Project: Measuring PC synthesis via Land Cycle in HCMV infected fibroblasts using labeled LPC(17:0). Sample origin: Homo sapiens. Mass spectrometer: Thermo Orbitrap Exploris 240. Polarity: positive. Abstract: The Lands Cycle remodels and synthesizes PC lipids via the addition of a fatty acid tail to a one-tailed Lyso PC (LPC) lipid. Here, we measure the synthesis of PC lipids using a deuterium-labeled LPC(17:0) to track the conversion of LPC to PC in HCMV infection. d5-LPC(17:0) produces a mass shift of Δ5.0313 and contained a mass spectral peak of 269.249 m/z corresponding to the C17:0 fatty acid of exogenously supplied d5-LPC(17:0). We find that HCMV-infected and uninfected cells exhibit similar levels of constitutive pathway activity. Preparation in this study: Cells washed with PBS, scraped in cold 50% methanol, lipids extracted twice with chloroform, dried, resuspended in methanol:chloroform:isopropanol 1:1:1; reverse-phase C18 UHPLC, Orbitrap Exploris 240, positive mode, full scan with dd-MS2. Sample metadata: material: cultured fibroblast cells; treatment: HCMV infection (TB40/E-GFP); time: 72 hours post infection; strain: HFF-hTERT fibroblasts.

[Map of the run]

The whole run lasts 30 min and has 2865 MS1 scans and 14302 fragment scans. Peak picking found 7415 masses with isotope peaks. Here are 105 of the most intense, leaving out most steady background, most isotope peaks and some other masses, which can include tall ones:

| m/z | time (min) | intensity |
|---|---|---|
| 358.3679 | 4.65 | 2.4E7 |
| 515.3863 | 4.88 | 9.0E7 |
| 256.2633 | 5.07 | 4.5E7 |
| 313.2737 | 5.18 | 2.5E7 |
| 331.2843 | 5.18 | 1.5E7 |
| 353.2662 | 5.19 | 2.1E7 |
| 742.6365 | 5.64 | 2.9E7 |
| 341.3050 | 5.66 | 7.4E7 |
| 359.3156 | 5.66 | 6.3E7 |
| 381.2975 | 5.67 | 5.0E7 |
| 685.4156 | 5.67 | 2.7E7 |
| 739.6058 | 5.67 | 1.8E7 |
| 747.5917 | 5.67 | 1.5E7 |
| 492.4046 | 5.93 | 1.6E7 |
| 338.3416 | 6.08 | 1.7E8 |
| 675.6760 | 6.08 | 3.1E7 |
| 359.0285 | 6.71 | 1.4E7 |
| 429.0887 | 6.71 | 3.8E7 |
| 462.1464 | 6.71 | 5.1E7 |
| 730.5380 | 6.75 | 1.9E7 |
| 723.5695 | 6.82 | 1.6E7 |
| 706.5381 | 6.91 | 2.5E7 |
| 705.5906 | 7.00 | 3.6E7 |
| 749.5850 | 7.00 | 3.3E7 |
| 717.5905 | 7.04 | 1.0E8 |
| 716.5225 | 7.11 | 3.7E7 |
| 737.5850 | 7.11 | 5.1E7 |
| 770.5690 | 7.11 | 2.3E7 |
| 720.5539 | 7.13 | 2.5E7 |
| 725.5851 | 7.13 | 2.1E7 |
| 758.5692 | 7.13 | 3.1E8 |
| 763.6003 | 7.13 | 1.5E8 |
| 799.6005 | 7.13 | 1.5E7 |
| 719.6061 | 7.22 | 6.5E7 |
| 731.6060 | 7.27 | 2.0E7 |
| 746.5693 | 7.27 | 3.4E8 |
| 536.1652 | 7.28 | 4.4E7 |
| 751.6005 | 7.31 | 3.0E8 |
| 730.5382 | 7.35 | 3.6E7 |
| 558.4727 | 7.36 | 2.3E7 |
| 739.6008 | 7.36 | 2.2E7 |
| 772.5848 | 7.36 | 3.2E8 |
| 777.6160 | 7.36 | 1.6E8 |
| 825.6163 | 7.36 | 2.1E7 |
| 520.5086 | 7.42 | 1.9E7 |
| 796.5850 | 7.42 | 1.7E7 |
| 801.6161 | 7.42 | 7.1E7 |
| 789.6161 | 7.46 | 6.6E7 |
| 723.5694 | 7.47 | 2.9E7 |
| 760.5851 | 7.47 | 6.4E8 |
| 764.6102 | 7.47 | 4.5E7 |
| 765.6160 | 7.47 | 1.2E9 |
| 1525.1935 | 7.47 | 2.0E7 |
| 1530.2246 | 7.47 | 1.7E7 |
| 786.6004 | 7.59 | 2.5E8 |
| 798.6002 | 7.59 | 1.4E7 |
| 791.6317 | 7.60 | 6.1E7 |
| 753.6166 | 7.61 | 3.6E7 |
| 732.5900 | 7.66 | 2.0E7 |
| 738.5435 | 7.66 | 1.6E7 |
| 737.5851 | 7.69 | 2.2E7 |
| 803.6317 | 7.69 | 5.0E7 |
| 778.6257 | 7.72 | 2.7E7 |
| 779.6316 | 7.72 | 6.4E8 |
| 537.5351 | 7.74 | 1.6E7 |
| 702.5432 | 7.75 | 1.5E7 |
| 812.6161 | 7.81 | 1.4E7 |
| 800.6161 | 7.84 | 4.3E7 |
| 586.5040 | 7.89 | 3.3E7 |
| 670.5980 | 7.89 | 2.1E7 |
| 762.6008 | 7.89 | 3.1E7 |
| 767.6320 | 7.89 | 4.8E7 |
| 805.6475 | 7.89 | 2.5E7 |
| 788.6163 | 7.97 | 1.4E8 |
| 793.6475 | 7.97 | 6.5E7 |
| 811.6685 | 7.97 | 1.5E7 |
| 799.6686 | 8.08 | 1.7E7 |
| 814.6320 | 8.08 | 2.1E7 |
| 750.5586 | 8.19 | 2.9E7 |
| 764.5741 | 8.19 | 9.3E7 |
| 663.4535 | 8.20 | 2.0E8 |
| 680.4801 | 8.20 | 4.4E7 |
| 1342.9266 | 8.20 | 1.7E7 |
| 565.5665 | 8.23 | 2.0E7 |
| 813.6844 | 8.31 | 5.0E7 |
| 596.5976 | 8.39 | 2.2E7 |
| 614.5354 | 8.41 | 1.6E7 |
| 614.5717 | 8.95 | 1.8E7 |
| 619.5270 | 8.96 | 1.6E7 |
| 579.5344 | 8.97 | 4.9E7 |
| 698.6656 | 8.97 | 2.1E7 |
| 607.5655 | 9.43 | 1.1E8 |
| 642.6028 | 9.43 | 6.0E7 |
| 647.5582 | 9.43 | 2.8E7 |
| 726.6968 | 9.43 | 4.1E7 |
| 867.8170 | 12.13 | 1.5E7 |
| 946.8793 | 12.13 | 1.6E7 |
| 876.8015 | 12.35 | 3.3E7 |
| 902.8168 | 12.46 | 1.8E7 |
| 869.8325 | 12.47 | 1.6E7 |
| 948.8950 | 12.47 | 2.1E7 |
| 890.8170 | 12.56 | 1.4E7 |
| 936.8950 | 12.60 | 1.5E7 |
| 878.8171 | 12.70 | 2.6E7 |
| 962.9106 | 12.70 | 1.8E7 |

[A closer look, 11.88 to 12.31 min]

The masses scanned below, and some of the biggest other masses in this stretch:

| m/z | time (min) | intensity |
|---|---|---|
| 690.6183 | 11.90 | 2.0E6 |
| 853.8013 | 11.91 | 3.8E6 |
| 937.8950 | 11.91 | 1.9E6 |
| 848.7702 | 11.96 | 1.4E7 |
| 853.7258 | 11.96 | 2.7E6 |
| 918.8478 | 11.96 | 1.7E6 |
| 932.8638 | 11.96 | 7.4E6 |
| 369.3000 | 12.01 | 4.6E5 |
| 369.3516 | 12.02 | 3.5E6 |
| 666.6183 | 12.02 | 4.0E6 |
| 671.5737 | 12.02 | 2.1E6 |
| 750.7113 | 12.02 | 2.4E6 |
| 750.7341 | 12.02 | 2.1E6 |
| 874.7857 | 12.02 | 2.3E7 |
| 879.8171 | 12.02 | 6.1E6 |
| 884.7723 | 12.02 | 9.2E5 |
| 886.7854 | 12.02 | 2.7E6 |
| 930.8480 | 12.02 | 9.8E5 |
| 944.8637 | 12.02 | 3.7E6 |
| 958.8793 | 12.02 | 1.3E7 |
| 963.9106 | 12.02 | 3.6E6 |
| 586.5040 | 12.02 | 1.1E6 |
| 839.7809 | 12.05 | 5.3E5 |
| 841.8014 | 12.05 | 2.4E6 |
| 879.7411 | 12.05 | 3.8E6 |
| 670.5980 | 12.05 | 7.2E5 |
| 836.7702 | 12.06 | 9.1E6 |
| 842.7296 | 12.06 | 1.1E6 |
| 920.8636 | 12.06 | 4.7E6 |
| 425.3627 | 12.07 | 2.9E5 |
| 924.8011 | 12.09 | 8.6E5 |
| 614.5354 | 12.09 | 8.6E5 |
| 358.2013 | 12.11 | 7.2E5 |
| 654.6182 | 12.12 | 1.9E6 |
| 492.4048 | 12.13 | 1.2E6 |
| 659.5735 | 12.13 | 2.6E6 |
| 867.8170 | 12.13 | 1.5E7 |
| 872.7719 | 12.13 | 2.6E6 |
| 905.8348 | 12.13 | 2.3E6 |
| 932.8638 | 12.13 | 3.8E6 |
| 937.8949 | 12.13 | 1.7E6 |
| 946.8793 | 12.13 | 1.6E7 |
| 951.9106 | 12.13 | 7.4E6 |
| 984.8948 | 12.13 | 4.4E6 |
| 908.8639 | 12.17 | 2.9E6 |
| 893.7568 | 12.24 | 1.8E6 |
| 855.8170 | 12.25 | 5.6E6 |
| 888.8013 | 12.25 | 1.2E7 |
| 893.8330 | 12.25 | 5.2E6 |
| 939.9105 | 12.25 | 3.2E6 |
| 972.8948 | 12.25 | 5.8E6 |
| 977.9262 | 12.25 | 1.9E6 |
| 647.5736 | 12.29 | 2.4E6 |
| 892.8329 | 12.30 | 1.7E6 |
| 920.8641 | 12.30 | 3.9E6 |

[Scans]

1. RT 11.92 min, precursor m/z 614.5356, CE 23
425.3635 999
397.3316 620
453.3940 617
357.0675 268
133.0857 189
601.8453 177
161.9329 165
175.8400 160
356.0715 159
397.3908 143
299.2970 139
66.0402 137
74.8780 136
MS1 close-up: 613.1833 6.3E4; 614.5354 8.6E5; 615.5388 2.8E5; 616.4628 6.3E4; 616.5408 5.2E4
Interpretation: C36H72NO6+; most likely C36H68O6 as [M+NH4]+. No structure assigned. Confidence 0.95. Class: Glycerolipids.
Fragment ions: m/z 397.3316 C24H45O4+ | m/z 425.3635 C26H49O4+ | m/z 453.3940 C28H53O4+

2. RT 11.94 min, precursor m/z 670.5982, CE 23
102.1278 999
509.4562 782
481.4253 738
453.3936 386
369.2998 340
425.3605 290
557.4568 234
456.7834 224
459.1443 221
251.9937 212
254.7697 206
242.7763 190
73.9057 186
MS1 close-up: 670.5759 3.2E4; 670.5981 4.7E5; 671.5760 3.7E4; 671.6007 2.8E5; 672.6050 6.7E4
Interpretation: Ion formula C40H80NO6+; adduct and structure open. Confidence 0.99. Class: Glycerolipids.
Fragment ions: m/z 369.2998 C22H41O4+ | m/z 453.3936 C28H53O4+ | m/z 481.4253 C30H57O4+ | m/z 509.4562 C32H61O4+

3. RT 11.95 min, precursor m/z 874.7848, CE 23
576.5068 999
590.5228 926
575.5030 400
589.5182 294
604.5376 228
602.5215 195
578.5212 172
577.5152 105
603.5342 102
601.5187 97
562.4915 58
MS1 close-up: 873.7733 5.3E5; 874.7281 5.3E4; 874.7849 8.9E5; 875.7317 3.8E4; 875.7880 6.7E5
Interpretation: triacylglycerol; TG 52:3; C55H100O6; [M+NH4]+.
Fragment ions: m/z 575.5030 C37H67O4+ | m/z 589.5182 C38H69O4+ | m/z 601.5187 C39H69O4+ | m/z 603.5342 C39H71O4+

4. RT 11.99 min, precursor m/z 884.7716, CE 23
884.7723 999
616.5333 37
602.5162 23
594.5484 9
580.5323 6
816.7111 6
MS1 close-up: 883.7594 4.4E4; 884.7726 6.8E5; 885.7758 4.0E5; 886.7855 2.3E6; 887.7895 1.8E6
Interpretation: Ion formula C56H102NO6+; adduct and structure open. A better scan would help confirm this.

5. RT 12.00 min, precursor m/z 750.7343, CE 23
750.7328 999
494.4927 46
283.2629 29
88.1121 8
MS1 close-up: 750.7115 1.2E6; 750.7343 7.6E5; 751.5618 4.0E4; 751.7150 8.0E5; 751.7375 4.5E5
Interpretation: Ion formula C48H96NO4+; adduct and structure open. Confidence 0.95.
Fragment ions: m/z 88.1121 C5H14N+ | m/z 283.2629 C18H35O2+ | m/z 494.4927 C32H64NO2+ | m/z 750.7328 C48H96NO4+ (precursor)

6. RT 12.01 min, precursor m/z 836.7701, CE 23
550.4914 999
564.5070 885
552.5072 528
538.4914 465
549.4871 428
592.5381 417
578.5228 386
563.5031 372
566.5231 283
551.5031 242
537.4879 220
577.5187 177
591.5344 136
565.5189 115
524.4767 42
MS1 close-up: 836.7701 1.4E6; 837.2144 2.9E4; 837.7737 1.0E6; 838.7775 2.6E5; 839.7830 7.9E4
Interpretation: Level 3: TG 49:1 | C52H98O6 | [M+NH4]+.
Fragment ions: m/z 537.4879 C34H65O4+ | m/z 549.4871 C35H65O4+ | m/z 551.5031 C35H67O4+ | m/z 563.5031 C36H67O4+ | m/z 565.5189 C36H69O4+ | m/z 577.5187 C37H69O4+ | m/z 591.5344 C38H71O4+

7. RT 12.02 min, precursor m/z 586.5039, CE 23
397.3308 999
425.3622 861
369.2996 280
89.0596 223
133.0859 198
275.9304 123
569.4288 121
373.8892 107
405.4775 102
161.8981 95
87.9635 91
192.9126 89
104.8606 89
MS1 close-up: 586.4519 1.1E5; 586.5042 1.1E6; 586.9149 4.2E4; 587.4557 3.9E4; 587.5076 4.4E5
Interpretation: Ion formula probably C34H68NO6+.
Fragment ions: m/z 369.2996 C22H41O4+ | m/z 397.3308 C24H45O4+ | m/z 425.3622 C26H49O4+

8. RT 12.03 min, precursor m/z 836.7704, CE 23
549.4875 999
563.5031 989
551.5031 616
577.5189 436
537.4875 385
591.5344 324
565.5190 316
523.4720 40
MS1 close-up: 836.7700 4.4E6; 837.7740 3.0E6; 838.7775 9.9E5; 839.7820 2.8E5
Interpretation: Lipid: TG 49:1 (C52H98O6, [M+NH4]+).
Fragment ions: m/z 523.4720 C33H63O4+ | m/z 537.4875 C34H65O4+ | m/z 549.4875 C35H65O4+ | m/z 551.5031 C35H67O4+ | m/z 563.5031 C36H67O4+ | m/z 565.5190 C36H69O4+ | m/z 577.5189 C37H69O4+ | m/z 591.5344 C38H71O4+

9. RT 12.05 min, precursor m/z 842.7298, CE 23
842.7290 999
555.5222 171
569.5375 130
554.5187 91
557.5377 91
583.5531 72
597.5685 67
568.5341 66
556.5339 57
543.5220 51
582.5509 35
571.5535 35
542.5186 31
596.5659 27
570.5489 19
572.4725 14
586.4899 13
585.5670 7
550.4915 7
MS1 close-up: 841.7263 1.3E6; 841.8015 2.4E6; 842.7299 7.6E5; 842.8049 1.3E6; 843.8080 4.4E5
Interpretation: Ion formula probably C54H97O6+. What was isolated is the M+1 isotope of that ion. The spectrum may be mixed.

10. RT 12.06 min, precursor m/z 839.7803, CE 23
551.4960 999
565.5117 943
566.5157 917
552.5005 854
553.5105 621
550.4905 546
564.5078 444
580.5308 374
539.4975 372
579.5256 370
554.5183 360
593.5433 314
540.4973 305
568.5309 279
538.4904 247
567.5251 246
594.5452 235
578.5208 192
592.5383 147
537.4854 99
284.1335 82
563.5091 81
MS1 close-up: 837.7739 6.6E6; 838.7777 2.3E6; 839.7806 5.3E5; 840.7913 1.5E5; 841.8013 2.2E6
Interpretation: Ion formula C51H103N2O6+; adduct and structure open. This ion alone may not settle the call.

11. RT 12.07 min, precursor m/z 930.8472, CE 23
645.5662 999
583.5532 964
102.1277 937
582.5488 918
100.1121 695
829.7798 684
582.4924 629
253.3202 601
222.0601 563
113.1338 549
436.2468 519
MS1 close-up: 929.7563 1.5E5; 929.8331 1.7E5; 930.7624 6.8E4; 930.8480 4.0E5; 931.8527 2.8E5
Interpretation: Ion formula probably C59H112NO6+.

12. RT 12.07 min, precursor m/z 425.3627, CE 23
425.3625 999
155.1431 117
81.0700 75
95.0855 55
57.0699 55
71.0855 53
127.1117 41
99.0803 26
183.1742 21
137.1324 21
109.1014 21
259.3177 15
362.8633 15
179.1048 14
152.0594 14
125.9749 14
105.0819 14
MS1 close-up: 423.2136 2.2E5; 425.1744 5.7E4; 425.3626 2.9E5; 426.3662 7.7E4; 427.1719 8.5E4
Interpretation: Ion formula C26H49O4+; adduct and structure open. Possibly formed in the source. Confidence 1.00.
Fragment ions: m/z 57.0699 C4H9+ | m/z 71.0855 C5H11+ | m/z 81.0700 C6H9+ | m/z 95.0855 C7H11+ | m/z 99.0803 C6H11O+ | m/z 109.1014 C8H13+ | m/z 127.1117 C8H15O+ | m/z 137.1324 C10H17+ | m/z 155.1431 C10H19O+ | m/z 183.1742 C12H23O+ | m/z 425.3625 C26H49O4+ (precursor)

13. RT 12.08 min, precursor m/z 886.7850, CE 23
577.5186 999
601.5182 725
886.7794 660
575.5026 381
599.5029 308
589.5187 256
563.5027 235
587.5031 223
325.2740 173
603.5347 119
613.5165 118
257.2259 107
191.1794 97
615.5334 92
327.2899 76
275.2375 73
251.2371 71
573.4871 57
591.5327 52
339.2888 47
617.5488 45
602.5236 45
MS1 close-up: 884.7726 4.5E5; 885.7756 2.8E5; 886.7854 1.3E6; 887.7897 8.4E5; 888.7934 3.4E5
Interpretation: [M+NH4]+ of TG 53:4, C56H100O6 (rule-based lipid annotation).
Fragment ions: m/z 191.1794 C14H23+ | m/z 251.2371 C17H31O+ | m/z 257.2259 C19H29+ | m/z 275.2375 C19H31O+ | m/z 325.2740 C20H37O3+ | m/z 327.2899 C20H39O3+ | m/z 339.2888 C21H39O3+ | m/z 563.5027 C36H67O4+ | m/z 573.4871 C37H65O4+ | m/z 575.5026 C37H67O4+ | m/z 577.5186 C37H69O4+ | m/z 587.5031 C38H67O4+ | m/z 589.5187 C38H69O4+ | m/z 599.5029 C39H67O4+ | m/z 601.5182 C39H69O4+ | m/z 603.5347 C39H71O4+ | m/z 615.5334 C40H71O4+ | m/z 617.5488 C40H73O4+ | m/z 886.7794 C56H104NO6+ (precursor)

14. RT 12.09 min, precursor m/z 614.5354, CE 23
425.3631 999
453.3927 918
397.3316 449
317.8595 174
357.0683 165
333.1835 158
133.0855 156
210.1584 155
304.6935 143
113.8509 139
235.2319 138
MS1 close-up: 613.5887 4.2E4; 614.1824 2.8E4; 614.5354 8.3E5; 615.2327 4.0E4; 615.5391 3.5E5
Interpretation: C36H72NO6+; most likely C36H68O6 as [M+NH4]+. No structure assigned. Confidence 0.96. Class: Glycerolipids.
Fragment ions: m/z 397.3316 C24H45O4+ | m/z 425.3631 C26H49O4+ | m/z 453.3927 C28H53O4+

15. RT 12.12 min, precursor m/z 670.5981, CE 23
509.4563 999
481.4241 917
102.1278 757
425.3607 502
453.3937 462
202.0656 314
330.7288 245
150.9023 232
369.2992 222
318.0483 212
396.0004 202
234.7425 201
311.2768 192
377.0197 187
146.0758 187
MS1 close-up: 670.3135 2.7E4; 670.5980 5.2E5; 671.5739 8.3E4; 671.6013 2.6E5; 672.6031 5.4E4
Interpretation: Ion formula C40H80NO6+; adduct and structure open. Confidence 0.99. Class: Glycerolipids.
Fragment ions: m/z 369.2992 C22H41O4+ | m/z 453.3937 C28H53O4+ | m/z 481.4241 C30H57O4+ | m/z 509.4563 C32H61O4+

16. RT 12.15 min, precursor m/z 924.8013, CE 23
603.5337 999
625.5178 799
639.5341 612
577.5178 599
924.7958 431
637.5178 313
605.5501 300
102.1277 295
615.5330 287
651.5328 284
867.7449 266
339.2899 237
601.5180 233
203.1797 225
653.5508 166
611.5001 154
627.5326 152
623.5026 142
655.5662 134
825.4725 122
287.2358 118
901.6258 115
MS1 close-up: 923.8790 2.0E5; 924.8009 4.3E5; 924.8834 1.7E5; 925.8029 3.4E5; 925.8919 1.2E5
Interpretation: Ion formula C59H106NO6+; adduct and structure open. Confidence 1.00. Class: Glycerolipids.
Fragment ions: m/z 203.1797 C15H23+ | m/z 339.2899 C21H39O3+ | m/z 577.5178 C37H69O4+ | m/z 601.5180 C39H69O4+ | m/z 603.5337 C39H71O4+ | m/z 605.5501 C39H73O4+ | m/z 615.5330 C40H71O4+ | m/z 623.5026 C41H67O4+ | m/z 625.5178 C41H69O4+ | m/z 637.5178 C42H69O4+ | m/z 639.5341 C42H71O4+ | m/z 651.5328 C43H71O4+ | m/z 653.5508 C43H73O4+ | m/z 655.5662 C43H75O4+ | m/z 867.7449 C56H99O6+ (loss of C3H7N) | m/z 924.7958 C59H106NO6+ (precursor)

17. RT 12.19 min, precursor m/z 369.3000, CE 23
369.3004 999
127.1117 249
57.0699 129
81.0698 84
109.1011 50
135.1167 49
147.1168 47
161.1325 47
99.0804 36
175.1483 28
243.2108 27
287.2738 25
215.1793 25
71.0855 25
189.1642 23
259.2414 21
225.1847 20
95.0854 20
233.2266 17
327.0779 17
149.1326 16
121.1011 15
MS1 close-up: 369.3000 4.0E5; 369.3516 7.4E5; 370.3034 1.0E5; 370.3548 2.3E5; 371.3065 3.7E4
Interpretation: Ion formula C22H41O4+; adduct and structure open. Confidence 1.00. Class: Fatty Acyls. Possibly formed in the source.
Fragment ions: m/z 57.0699 C4H9+ | m/z 71.0855 C5H11+ | m/z 81.0698 C6H9+ | m/z 95.0854 C7H11+ | m/z 99.0804 C6H11O+ | m/z 109.1011 C8H13+ | m/z 121.1011 C9H13+ | m/z 127.1117 C8H15O+ | m/z 135.1167 C10H15+ | m/z 147.1168 C11H15+ | m/z 149.1326 C11H17+ | m/z 161.1325 C12H17+ | m/z 175.1483 C13H19+ | m/z 189.1642 C14H21+ | m/z 225.1847 C14H25O2+ | m/z 233.2266 C17H29+ | m/z 259.2414 C19H31+ | m/z 287.2738 C21H35+ | m/z 369.3004 C22H41O4+ (precursor)

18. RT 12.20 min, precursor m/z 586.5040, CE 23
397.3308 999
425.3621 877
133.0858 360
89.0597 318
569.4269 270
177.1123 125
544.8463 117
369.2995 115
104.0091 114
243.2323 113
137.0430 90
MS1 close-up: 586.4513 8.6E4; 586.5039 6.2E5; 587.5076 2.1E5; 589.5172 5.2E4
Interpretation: Ion formula probably C34H68NO6+.
Fragment ions: m/z 243.2323 C15H31O2+ | m/z 369.2995 C22H41O4+ | m/z 397.3308 C24H45O4+ | m/z 425.3621 C26H49O4+

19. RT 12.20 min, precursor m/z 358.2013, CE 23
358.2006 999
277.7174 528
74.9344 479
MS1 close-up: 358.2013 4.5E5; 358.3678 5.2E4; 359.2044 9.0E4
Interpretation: Ion formula C21H28NO4+; adduct and structure open. A better scan would help confirm this.

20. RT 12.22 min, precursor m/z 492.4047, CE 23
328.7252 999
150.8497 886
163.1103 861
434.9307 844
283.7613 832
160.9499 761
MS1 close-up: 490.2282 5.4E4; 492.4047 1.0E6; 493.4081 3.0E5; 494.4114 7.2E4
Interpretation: Ion formula probably C30H54NO4+. A better scan would help confirm this. Some main peaks are unassigned, so the spectrum may be mixed.

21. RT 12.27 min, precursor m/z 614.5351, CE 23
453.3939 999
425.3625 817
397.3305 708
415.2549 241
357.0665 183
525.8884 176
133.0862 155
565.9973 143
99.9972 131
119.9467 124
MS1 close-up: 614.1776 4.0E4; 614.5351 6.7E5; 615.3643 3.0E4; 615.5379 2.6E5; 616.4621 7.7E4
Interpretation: C36H72NO6+; most likely C36H68O6 as [M+NH4]+. No structure assigned. Confidence 0.97. Class: Glycerolipids.
Fragment ions: m/z 397.3305 C24H45O4+ | m/z 425.3625 C26H49O4+ | m/z 453.3939 C28H53O4+

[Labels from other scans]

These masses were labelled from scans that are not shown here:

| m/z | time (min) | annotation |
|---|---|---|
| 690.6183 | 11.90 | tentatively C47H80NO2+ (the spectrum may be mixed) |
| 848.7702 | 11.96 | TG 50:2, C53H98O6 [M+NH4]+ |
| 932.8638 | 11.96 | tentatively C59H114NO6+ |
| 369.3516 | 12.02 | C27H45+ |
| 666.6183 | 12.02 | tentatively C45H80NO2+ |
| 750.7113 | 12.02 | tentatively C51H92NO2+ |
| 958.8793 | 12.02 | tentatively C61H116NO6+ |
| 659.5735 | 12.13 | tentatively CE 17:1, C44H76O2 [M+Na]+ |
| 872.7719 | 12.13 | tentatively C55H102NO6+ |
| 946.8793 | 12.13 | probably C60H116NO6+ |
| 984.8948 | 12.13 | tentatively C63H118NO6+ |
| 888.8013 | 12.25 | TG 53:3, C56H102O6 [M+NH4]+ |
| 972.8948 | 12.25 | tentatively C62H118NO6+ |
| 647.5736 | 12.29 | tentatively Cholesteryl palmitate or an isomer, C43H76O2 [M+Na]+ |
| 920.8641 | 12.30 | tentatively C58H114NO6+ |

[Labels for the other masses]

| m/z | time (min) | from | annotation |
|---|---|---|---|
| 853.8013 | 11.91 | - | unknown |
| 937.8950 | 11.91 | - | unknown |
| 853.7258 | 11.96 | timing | probably [M+Na]+ of the molecule that gives 848.7702 (TG 50:2) |
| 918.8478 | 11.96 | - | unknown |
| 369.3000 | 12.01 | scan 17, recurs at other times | C22H41O4+ (perhaps background, or a peak's tail) |
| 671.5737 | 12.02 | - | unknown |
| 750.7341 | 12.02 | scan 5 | C48H96NO4+ |
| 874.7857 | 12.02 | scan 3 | TG 52:3, C55H100O6 [M+NH4]+ |
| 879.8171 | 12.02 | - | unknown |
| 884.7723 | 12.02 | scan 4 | probably C56H102NO6+ |
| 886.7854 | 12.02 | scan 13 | TG 53:4, C56H100O6 [M+NH4]+ |
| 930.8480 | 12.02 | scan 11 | tentatively C59H112NO6+ |
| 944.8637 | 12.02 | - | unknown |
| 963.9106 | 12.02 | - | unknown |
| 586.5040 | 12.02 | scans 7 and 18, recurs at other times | tentatively C34H68NO6+ (perhaps background, or a peak's tail) |
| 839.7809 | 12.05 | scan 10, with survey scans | probably an isotope peak of 836.7702, and not the ion that its scan alone suggests |
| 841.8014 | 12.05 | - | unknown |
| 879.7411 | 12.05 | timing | probably [M+Na]+ of the molecule that gives 874.7857 (TG 52:3) |
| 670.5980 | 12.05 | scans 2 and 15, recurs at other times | C40H80NO6+ (perhaps background, or a peak's tail) |
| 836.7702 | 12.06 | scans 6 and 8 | TG 49:1, C52H98O6 [M+NH4]+ |
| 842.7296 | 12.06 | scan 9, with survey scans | probably an isotope peak of 841.7260 |
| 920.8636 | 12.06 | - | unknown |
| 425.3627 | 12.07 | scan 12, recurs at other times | C26H49O4+ (perhaps background, or a peak's tail) |
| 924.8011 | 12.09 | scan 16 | C59H106NO6+ |
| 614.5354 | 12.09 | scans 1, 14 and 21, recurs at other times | probably C36H68O6 [M+NH4]+ (perhaps background, or a peak's tail) |
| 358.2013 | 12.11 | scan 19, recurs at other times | probably C21H28NO4+ (perhaps background, or a peak's tail) |
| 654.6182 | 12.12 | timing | probably [M+NH4]+ of the molecule that gives 659.5735 (tentatively CE 17:1) |
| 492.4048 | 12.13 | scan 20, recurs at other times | tentatively C30H54NO4+ (the spectrum may be mixed) (perhaps background, or a peak's tail) |
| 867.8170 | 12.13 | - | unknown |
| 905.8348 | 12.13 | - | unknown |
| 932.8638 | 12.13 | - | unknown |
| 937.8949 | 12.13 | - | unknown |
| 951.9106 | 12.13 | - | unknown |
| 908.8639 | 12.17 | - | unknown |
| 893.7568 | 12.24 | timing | probably [M+Na]+ of the molecule that gives 888.8013 (TG 53:3) |
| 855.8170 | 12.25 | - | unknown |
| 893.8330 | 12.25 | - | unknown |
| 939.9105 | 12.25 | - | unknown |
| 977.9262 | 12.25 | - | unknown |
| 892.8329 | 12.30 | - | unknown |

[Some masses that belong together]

- At 11.96 min, 2 masses probably come from one molecule, TG 50:2 (C53H98O6): 848.7702 [M+NH4]+ and 853.7258 [M+Na]+.
- At 12.02 min, 2 masses probably come from one molecule, TG 52:3 (C55H100O6): 874.7857 [M+NH4]+ and 879.7411 [M+Na]+.
- At 12.13 min, 2 masses probably come from one molecule, tentatively CE 17:1 (C44H76O2): 659.5735 [M+Na]+ and 654.6182 [M+NH4]+.
- At 12.25 min, 2 masses probably come from one molecule, TG 53:3 (C56H102O6): 888.8013 [M+NH4]+ and 893.7568 [M+Na]+.